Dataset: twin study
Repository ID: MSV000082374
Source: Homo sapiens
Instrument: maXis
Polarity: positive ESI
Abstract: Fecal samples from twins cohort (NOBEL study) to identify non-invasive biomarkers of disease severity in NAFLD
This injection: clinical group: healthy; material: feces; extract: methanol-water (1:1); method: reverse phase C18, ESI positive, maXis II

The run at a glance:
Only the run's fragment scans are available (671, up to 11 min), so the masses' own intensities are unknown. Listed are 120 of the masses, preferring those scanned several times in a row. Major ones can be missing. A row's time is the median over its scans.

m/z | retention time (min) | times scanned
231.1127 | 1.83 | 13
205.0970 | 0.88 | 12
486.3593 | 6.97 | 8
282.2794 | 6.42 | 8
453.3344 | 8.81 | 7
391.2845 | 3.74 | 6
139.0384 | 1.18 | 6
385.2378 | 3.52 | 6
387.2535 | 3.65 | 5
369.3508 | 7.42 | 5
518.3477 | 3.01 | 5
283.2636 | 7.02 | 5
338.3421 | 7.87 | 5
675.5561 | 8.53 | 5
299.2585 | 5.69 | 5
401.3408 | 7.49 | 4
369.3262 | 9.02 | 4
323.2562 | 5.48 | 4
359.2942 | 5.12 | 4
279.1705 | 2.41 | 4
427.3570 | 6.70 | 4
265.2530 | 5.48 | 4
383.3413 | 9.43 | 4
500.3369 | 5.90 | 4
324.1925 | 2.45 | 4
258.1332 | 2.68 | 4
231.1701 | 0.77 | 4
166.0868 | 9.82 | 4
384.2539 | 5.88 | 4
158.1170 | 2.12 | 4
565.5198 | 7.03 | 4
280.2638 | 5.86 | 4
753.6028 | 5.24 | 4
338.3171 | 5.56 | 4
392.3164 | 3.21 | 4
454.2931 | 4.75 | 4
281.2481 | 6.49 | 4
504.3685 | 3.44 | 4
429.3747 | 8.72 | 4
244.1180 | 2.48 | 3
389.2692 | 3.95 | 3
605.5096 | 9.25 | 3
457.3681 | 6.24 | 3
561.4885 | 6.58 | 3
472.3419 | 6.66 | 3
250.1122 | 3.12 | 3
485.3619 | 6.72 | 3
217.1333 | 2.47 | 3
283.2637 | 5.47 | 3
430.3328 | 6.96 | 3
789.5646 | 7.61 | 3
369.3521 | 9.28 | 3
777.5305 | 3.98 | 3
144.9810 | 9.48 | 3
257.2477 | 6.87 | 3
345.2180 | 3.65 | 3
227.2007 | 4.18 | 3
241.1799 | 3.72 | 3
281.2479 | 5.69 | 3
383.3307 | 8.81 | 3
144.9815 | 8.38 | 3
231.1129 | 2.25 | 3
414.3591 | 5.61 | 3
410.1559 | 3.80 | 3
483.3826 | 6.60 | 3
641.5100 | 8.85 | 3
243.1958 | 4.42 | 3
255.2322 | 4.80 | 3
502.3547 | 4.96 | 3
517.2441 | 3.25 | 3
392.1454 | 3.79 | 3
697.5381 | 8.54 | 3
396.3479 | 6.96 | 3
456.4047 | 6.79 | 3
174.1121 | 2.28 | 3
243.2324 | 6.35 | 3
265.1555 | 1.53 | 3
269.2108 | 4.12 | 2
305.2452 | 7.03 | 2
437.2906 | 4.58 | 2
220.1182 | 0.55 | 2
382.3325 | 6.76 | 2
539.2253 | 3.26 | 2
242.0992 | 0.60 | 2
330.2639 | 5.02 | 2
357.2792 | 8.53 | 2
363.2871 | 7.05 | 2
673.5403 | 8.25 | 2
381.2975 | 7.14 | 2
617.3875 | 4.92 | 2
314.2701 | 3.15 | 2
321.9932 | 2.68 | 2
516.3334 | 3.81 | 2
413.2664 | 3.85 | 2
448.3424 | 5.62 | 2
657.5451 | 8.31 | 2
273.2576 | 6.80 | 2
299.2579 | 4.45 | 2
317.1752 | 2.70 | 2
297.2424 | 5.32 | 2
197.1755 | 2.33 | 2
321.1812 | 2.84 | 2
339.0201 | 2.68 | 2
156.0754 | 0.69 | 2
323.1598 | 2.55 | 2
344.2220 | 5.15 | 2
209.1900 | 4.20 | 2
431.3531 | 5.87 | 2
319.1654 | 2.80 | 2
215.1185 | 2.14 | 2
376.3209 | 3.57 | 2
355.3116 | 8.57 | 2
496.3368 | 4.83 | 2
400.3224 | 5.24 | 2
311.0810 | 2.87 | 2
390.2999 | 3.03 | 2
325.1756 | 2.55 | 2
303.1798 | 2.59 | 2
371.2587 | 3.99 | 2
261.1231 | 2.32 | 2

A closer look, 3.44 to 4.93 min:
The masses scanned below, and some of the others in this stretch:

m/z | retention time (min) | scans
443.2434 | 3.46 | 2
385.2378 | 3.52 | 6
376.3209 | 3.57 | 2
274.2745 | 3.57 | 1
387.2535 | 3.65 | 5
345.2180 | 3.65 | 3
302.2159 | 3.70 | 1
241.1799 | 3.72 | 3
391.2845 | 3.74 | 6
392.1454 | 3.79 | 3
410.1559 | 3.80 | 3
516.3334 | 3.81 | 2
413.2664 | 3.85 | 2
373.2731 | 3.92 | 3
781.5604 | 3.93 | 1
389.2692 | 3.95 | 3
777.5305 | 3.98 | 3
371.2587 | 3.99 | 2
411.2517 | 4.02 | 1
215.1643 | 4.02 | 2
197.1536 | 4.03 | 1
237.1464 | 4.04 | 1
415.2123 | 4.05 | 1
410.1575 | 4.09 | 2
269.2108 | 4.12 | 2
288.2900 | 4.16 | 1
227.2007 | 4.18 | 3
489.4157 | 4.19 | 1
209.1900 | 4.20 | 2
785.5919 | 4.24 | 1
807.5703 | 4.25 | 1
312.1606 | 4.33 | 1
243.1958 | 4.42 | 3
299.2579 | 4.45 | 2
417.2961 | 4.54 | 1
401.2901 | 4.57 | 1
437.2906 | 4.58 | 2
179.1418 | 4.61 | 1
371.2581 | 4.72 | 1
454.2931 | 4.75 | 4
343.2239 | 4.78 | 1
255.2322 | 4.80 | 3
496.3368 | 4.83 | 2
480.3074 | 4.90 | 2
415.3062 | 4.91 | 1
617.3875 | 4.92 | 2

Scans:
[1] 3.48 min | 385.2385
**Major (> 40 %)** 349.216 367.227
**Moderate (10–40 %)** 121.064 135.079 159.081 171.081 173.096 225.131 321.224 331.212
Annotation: Tentative composition C24H33O4+.
Peak formulas, by exact mass:
121.064 C8H9O+
159.081 C11H11O+
171.081 C12H11O+
173.096 C12H13O+
349.216 C24H29O2+ loss of 2 H2O
367.227 C24H31O3+ loss of H2O

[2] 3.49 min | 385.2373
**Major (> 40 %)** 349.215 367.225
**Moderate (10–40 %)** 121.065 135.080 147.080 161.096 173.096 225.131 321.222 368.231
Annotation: C24H33O4+; most likely C24H32O4 as [M+H]+. No structure assigned.
Chance of each structure for C24H32O4 [M+H]+:
CC(CCC(=O)O)C1CCC2C3CCC4=CC(=O)C=CC4(C)C3CC(=O)C12C 0.29
CC12C=CC(=O)C=C1CCC1C2CCC2(C)C1C1CCC1C2(O)CCC(=O)O 0.07
not listed 0.64
Peak formulas, by exact mass:
121.065 C8H9O+
135.080 C9H11O+
147.080 C10H11O+
161.096 C11H13O+
173.096 C12H13O+
349.215 C24H29O2+ loss of 2 H2O
367.225 C24H31O3+ loss of H2O

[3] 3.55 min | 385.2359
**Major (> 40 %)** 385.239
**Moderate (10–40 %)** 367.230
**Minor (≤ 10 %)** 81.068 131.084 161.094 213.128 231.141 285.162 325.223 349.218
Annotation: No formula scored well. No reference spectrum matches.

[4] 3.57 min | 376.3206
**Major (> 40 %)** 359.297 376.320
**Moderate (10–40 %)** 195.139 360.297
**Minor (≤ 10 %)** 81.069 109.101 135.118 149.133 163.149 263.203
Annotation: The ion is C24H42NO2+. A better scan would help confirm this.

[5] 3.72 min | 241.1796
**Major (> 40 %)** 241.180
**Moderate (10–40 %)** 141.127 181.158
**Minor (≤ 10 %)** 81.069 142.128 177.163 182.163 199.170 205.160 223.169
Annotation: Tentative composition C14H25O3+. A better scan would help confirm this.
Peak formulas, by exact mass:
81.069 C6H9+
141.127 C9H17O+
177.163 C13H21+ loss of CH2O2 + H2O
181.158 C12H21O+ loss of C2H4O2
223.169 C14H23O2+ loss of H2O
241.180 C14H25O3+ (precursor)

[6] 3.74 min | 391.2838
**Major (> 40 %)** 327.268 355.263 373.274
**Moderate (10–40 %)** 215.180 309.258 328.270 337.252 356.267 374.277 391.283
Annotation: Formula C24H38O4, ion [M+H]+. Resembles 12-Ketolithocholic acid (C1C(=O)C2(C)C(C(C)CCC(=O)O)CCC2C2CCC3CC(O)CCC3(C)C12) but not peak for peak; possibly an isomer.
Peak formulas, by exact mass:
215.180 C16H23+
309.258 C23H33+
327.268 C23H35O+ loss of CH2O2 + H2O
337.252 C24H33O+ loss of 3 H2O
355.263 C24H35O2+ loss of 2 H2O
373.274 C24H37O3+ loss of H2O
391.283 C24H39O4+ (precursor)

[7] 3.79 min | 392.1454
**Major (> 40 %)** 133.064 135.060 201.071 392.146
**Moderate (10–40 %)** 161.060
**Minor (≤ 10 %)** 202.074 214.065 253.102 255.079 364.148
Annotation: The ion is C24H20F2NO2+. Class: Lactams.
Peak formulas, by exact mass:
133.064 C9H9O+
135.060 C9H8F+
201.071 C13H10FO+
255.079 C19H11O+
392.146 C24H20F2NO2+ (precursor)

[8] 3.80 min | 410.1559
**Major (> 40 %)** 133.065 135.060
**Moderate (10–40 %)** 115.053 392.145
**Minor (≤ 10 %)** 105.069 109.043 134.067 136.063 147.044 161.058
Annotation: C24H21F2NO3, seen as [M+H]+. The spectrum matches Ezetimibe, O=C1C(CCC(O)c2ccc(F)cc2)C(c2ccc(O)cc2)N1c1ccc(F)cc1 (MSI level 2).
Peak formulas, by exact mass:
105.069 C8H9+
115.053 C9H7+
135.060 C9H8F+
147.044 C9H7O2+
392.145 C24H20F2NO2+ loss of H2O

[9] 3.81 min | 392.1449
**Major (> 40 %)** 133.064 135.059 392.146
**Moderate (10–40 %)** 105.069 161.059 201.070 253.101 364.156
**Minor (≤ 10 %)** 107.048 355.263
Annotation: Comes out with scan 8, and the two masses fit one molecule, C24H21F2NO3, as [M+H]+ there and [M+H-H2O]+ here. So this ion is probably C24H20F2NO2+.
Peak formulas, by exact mass:
105.069 C8H9+
107.048 C7H7O+
133.064 C9H9O+
135.059 C9H8F+
161.059 C10H9O2+
392.146 C24H20F2NO2+ (precursor)

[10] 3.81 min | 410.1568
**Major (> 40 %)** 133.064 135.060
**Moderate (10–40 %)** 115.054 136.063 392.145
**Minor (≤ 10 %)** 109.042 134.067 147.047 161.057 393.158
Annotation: Level 3: C24H21F2NO3 | [M+H]+ | Ezetimibe or isomer | c1cc(C(O)CCC2C(=O)N(c3ccc(F)cc3)C2c2ccc(O)cc2)ccc1F.
Peak formulas, by exact mass:
115.054 C9H7+
133.064 C9H9O+
135.060 C9H8F+
392.145 C24H20F2NO2+ loss of H2O

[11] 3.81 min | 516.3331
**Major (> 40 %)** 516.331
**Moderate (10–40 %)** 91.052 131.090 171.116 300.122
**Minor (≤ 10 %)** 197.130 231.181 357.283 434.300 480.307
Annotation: Small ions: 171.116 C13H15+. No formula scored well. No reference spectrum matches.

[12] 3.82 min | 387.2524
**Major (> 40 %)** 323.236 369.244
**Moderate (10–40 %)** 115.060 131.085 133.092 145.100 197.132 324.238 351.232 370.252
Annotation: C24H35O4+; most likely C24H34O4 as [M+H]+. No structure assigned.

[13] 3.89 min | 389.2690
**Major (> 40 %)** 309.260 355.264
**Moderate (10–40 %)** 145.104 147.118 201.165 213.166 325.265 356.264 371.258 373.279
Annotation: The ion is C24H37O4+. A better scan would help confirm this.

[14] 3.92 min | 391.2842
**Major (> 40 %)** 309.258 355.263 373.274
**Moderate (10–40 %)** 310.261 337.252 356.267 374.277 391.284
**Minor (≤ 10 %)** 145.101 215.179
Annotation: C24H38O4, seen as [M+H]+. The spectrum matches 12-Ketolithocholic acid, C12(C)CCC(O)CC1CCC1C2CC(=O)C2(C)C(C(C)CCC(=O)O)CCC12 (MSI level 2).
Peak formulas, by exact mass:
145.101 C11H13+
215.179 C16H23+
309.258 C23H33+
337.252 C24H33O+ loss of 3 H2O
355.263 C24H35O2+ loss of 2 H2O
373.274 C24H37O3+ loss of H2O
391.284 C24H39O4+ (precursor)

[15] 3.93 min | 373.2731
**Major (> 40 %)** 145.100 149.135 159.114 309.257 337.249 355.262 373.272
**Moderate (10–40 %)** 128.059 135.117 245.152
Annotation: The ion is C24H37O3+.

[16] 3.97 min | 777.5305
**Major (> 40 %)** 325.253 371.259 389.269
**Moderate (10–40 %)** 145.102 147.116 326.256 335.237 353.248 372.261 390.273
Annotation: The ion is C48H73O8+. Class: Steroids and steroid derivatives.
Peak formulas, by exact mass:
145.102 C11H13+
147.116 C11H15+
325.253 C23H33O+
335.237 C24H31O+
353.248 C24H33O2+
371.259 C24H35O3+
389.269 C24H37O4+

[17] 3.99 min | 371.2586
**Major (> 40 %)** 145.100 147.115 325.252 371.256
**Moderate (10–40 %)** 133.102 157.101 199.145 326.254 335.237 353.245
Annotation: The ion is C24H35O3+. A better scan would help confirm this.

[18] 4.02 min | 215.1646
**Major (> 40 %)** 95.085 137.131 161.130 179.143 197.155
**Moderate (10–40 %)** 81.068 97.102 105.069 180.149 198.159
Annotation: The ion is C12H23O3+. A better scan would help confirm this.

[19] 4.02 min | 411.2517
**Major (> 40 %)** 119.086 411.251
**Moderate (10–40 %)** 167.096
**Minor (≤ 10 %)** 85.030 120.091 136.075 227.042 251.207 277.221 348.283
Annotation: Tentative composition C24H36NaO4+. A better scan would help confirm this.
Peak formulas, by exact mass:
119.086 C9H11+
411.251 C24H36NaO4+ (precursor)

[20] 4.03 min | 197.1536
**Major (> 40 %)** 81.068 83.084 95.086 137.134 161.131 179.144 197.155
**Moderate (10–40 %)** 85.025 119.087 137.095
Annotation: Precursor loses 2 H2O to 161.131. Small ions: 95.086 C7H11+. No formula scored well. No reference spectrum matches.

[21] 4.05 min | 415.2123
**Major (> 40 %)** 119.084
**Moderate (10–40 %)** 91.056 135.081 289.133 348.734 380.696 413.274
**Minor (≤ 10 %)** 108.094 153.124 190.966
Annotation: The ion is C24H31O6+. A better scan would help confirm this. Some main peaks are unassigned, so the spectrum may be mixed.

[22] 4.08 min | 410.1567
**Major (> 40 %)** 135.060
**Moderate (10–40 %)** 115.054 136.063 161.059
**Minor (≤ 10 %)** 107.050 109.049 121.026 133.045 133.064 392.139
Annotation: Level 3: C24H21F2NO3 | [M+H]+ | Ezetimibe or isomer | c1cc(N2C(=O)C(CCC(O)c3ccc(F)cc3)C2c2ccc(O)cc2)ccc1F.
Peak formulas, by exact mass:
107.050 C4H8FO2+
133.064 C9H9O+
135.060 C9H8F+
161.059 C10H9O2+

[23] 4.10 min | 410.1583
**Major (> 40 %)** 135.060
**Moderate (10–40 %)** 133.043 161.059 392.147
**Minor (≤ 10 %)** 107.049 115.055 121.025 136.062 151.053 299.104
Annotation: The ion is C24H22F2NO3+.
Peak formulas, by exact mass:
107.049 C7H7O+
115.055 C6H8FO+
133.043 C9H6F+
135.060 C9H8F+
151.053 C12H7+

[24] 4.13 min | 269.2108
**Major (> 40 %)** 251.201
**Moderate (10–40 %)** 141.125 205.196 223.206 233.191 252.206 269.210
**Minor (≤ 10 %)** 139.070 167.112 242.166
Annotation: The ion is C16H29O3+.

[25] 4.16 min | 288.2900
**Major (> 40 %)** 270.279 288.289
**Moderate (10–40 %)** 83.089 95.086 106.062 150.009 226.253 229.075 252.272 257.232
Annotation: C17H38NO2+; most likely C17H37NO2 as [M+H]+. No structure assigned.
Peak formulas, by exact mass:
95.086 C7H11+
270.279 C17H36NO+ loss of H2O
288.289 C17H38NO2+ (precursor)

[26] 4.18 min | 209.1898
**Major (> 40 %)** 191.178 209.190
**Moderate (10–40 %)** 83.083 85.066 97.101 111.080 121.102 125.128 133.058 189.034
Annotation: The ion is C14H25O+.

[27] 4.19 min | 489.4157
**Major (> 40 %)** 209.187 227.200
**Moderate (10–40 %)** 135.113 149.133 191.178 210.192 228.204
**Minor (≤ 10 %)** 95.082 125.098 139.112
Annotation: Small ions: 149.133 C11H17+, 139.112 C9H15O+. No formula scored well. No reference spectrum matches.

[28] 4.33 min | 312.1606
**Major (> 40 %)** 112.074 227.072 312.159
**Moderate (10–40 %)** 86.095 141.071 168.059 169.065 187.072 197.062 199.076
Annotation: Tentative composition C19H22NO3+.

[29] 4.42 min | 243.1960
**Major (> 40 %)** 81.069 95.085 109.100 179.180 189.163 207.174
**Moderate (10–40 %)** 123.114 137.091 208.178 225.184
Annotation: Precursor loses H2O to 225.184, 2 H2O to 207.174, 3 H2O to 189.163, CH2O2 + H2O to 179.180. Small ions: 95.085 C7H11+, 81.069 C6H9+. No formula scored well. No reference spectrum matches.

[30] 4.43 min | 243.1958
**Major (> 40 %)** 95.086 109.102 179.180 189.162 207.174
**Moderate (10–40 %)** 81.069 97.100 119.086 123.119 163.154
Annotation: C14H27O3+; most likely C14H26O3 as [M+H]+. No structure assigned.
Peak formulas, by exact mass:
81.069 C6H9+
95.086 C7H11+
97.100 C7H13+
109.102 C8H13+
119.086 C9H11+
189.162 C14H21+ loss of 3 H2O
207.174 C14H23O+ loss of 2 H2O

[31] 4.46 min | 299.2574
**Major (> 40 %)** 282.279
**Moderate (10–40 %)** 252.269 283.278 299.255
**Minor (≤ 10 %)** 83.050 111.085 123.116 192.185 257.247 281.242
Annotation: The ion is C18H35O3+. Some main peaks are unassigned, so the spectrum may be mixed.

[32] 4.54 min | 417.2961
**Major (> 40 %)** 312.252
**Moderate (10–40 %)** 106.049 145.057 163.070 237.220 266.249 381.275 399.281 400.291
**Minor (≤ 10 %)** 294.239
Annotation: Tentative composition C21H41N2O6+. A better scan would help confirm this.
Chance of each structure for C21H40N2O6 [M+H]+:
CCCCCCCCCCCCCC(O)CC(=O)NCC(=O)NC(CO)C(=O)O (in silico) 0.07
CCCCCCCCCCCCCCC(O)C(=O)NCC(=O)NC(CO)C(=O)O (in silico) 0.04
not listed 0.89
Peak formulas, by exact mass:
237.220 C16H29O+
312.252 C18H34NO3+
381.275 C21H37N2O4+ loss of 2 H2O

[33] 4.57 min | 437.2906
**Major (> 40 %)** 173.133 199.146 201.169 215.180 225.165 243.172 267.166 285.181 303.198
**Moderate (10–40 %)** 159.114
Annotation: The ion is C25H41O6+. Some main peaks are unassigned, so the spectrum may be mixed.

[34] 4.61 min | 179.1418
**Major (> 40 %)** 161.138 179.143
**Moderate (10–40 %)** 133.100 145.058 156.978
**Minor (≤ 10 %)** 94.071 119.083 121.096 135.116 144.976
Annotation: Precursor loses C2H6O to 133.100. Small ions: 135.116 C10H15+. No formula scored well. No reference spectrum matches.

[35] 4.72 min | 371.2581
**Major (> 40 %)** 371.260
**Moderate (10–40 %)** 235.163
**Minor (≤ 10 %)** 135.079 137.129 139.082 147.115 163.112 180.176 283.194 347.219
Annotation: No formula scored well. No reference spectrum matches.

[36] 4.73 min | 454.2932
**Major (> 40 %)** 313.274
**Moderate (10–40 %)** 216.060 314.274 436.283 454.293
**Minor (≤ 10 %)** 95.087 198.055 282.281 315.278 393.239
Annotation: LPE 16:0, C21H44NO7P, [M+H]+; lysophosphatidylethanolamine by its class-specific fragments. Branching and the place of the chain on the backbone are not determined.
Peak formulas, by exact mass:
313.274 C19H37O3+
393.239 C19H38O6P+ loss of C2H7NO
436.283 C21H43NO6P+ loss of H2O
454.293 C21H45NO7P+ (precursor)

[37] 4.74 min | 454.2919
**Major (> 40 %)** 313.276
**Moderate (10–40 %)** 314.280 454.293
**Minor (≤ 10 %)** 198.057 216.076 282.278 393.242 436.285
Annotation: The ion is C21H45NO7P+. A better scan would help confirm this.

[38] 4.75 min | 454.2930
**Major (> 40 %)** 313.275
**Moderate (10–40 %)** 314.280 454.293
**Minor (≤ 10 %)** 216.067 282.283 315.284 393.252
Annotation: Fragments are those of a lysophosphatidylethanolamine. Mass fits LPE 16:0, C21H44NO7P, as [M+H]+.

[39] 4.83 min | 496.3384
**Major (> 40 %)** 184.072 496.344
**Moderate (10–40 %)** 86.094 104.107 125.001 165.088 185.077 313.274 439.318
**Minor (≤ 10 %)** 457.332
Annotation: LPC 16:0, C24H50NO7P, [M+H]+; lysophosphatidylcholine by its class-specific fragments.
Peak formulas, by exact mass:
104.107 C5H14NO+
184.072 C5H15NO4P+
313.274 C22H35N+•
439.318 C22H48O6P+ loss of C2H3NO
496.344 C24H51NO7P+ (precursor)

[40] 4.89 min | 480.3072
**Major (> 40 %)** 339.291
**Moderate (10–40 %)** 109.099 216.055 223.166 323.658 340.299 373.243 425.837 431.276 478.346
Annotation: [M+H]+ of LPE 18:1, C23H46NO7P (rule-based lipid annotation).
Peak formulas, by exact mass:
216.055 C9H13O4P+•

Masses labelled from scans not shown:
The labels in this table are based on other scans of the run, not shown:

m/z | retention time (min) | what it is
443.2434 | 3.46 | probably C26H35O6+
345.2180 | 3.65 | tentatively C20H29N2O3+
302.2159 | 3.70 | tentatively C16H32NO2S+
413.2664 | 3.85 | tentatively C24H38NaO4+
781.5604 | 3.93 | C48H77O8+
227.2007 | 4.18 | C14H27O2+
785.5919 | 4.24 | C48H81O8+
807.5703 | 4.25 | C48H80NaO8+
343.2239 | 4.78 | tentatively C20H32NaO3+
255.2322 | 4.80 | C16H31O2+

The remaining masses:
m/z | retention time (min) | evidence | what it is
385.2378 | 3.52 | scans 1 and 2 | probably C24H32O4 [M+H]+
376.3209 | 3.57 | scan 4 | probably C24H42NO2+
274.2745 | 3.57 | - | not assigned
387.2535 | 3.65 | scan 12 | probably C24H34O4 [M+H]+
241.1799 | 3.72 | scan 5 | tentatively C14H25O3+
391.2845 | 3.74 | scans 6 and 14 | putatively 12-Ketolithocholic acid, C24H38O4 [M+H]+
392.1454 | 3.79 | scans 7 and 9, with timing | probably [M+H-H2O]+ of the molecule that gives 410.1559 (putatively Ezetimibe)
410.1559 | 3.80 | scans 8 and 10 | putatively Ezetimibe, C24H21F2NO3 [M+H]+
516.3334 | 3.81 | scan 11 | not assigned
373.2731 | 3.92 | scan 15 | probably C24H37O3+
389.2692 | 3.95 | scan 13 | probably C24H37O4+
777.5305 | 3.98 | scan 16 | C48H73O8+
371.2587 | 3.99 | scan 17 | probably C24H35O3+
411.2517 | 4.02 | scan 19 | tentatively C24H36NaO4+
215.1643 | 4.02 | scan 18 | probably C12H23O3+
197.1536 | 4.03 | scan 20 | not assigned
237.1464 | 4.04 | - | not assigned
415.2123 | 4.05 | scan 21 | probably C24H31O6+ (the spectrum may be mixed)
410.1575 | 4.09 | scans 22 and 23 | tentatively Ezetimibe or an isomer, C24H21F2NO3 [M+H]+
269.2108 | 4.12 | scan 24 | probably C16H29O3+
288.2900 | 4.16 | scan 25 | probably C17H37NO2 [M+H]+
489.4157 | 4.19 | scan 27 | not assigned
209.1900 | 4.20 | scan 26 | probably C14H25O+
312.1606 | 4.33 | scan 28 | tentatively C19H22NO3+
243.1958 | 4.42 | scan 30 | probably C14H26O3 [M+H]+
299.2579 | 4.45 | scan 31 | probably C18H35O3+ (the spectrum may be mixed)
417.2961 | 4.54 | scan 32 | tentatively C21H41N2O6+
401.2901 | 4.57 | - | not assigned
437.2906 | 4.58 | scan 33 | probably C25H41O6+ (the spectrum may be mixed)
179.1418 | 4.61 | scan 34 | not assigned
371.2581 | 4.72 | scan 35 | not assigned
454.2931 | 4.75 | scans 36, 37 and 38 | LPE 16:0, C21H44NO7P [M+H]+
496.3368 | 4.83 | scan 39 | LPC 16:0, C24H50NO7P [M+H]+
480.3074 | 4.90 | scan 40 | LPE 18:1, C23H46NO7P [M+H]+
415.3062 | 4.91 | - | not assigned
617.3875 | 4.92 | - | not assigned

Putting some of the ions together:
- At 3.80 min, 2 masses probably come from one molecule, putatively Ezetimibe (C24H21F2NO3): 410.1559 [M+H]+ and 392.1454 [M+H-H2O]+.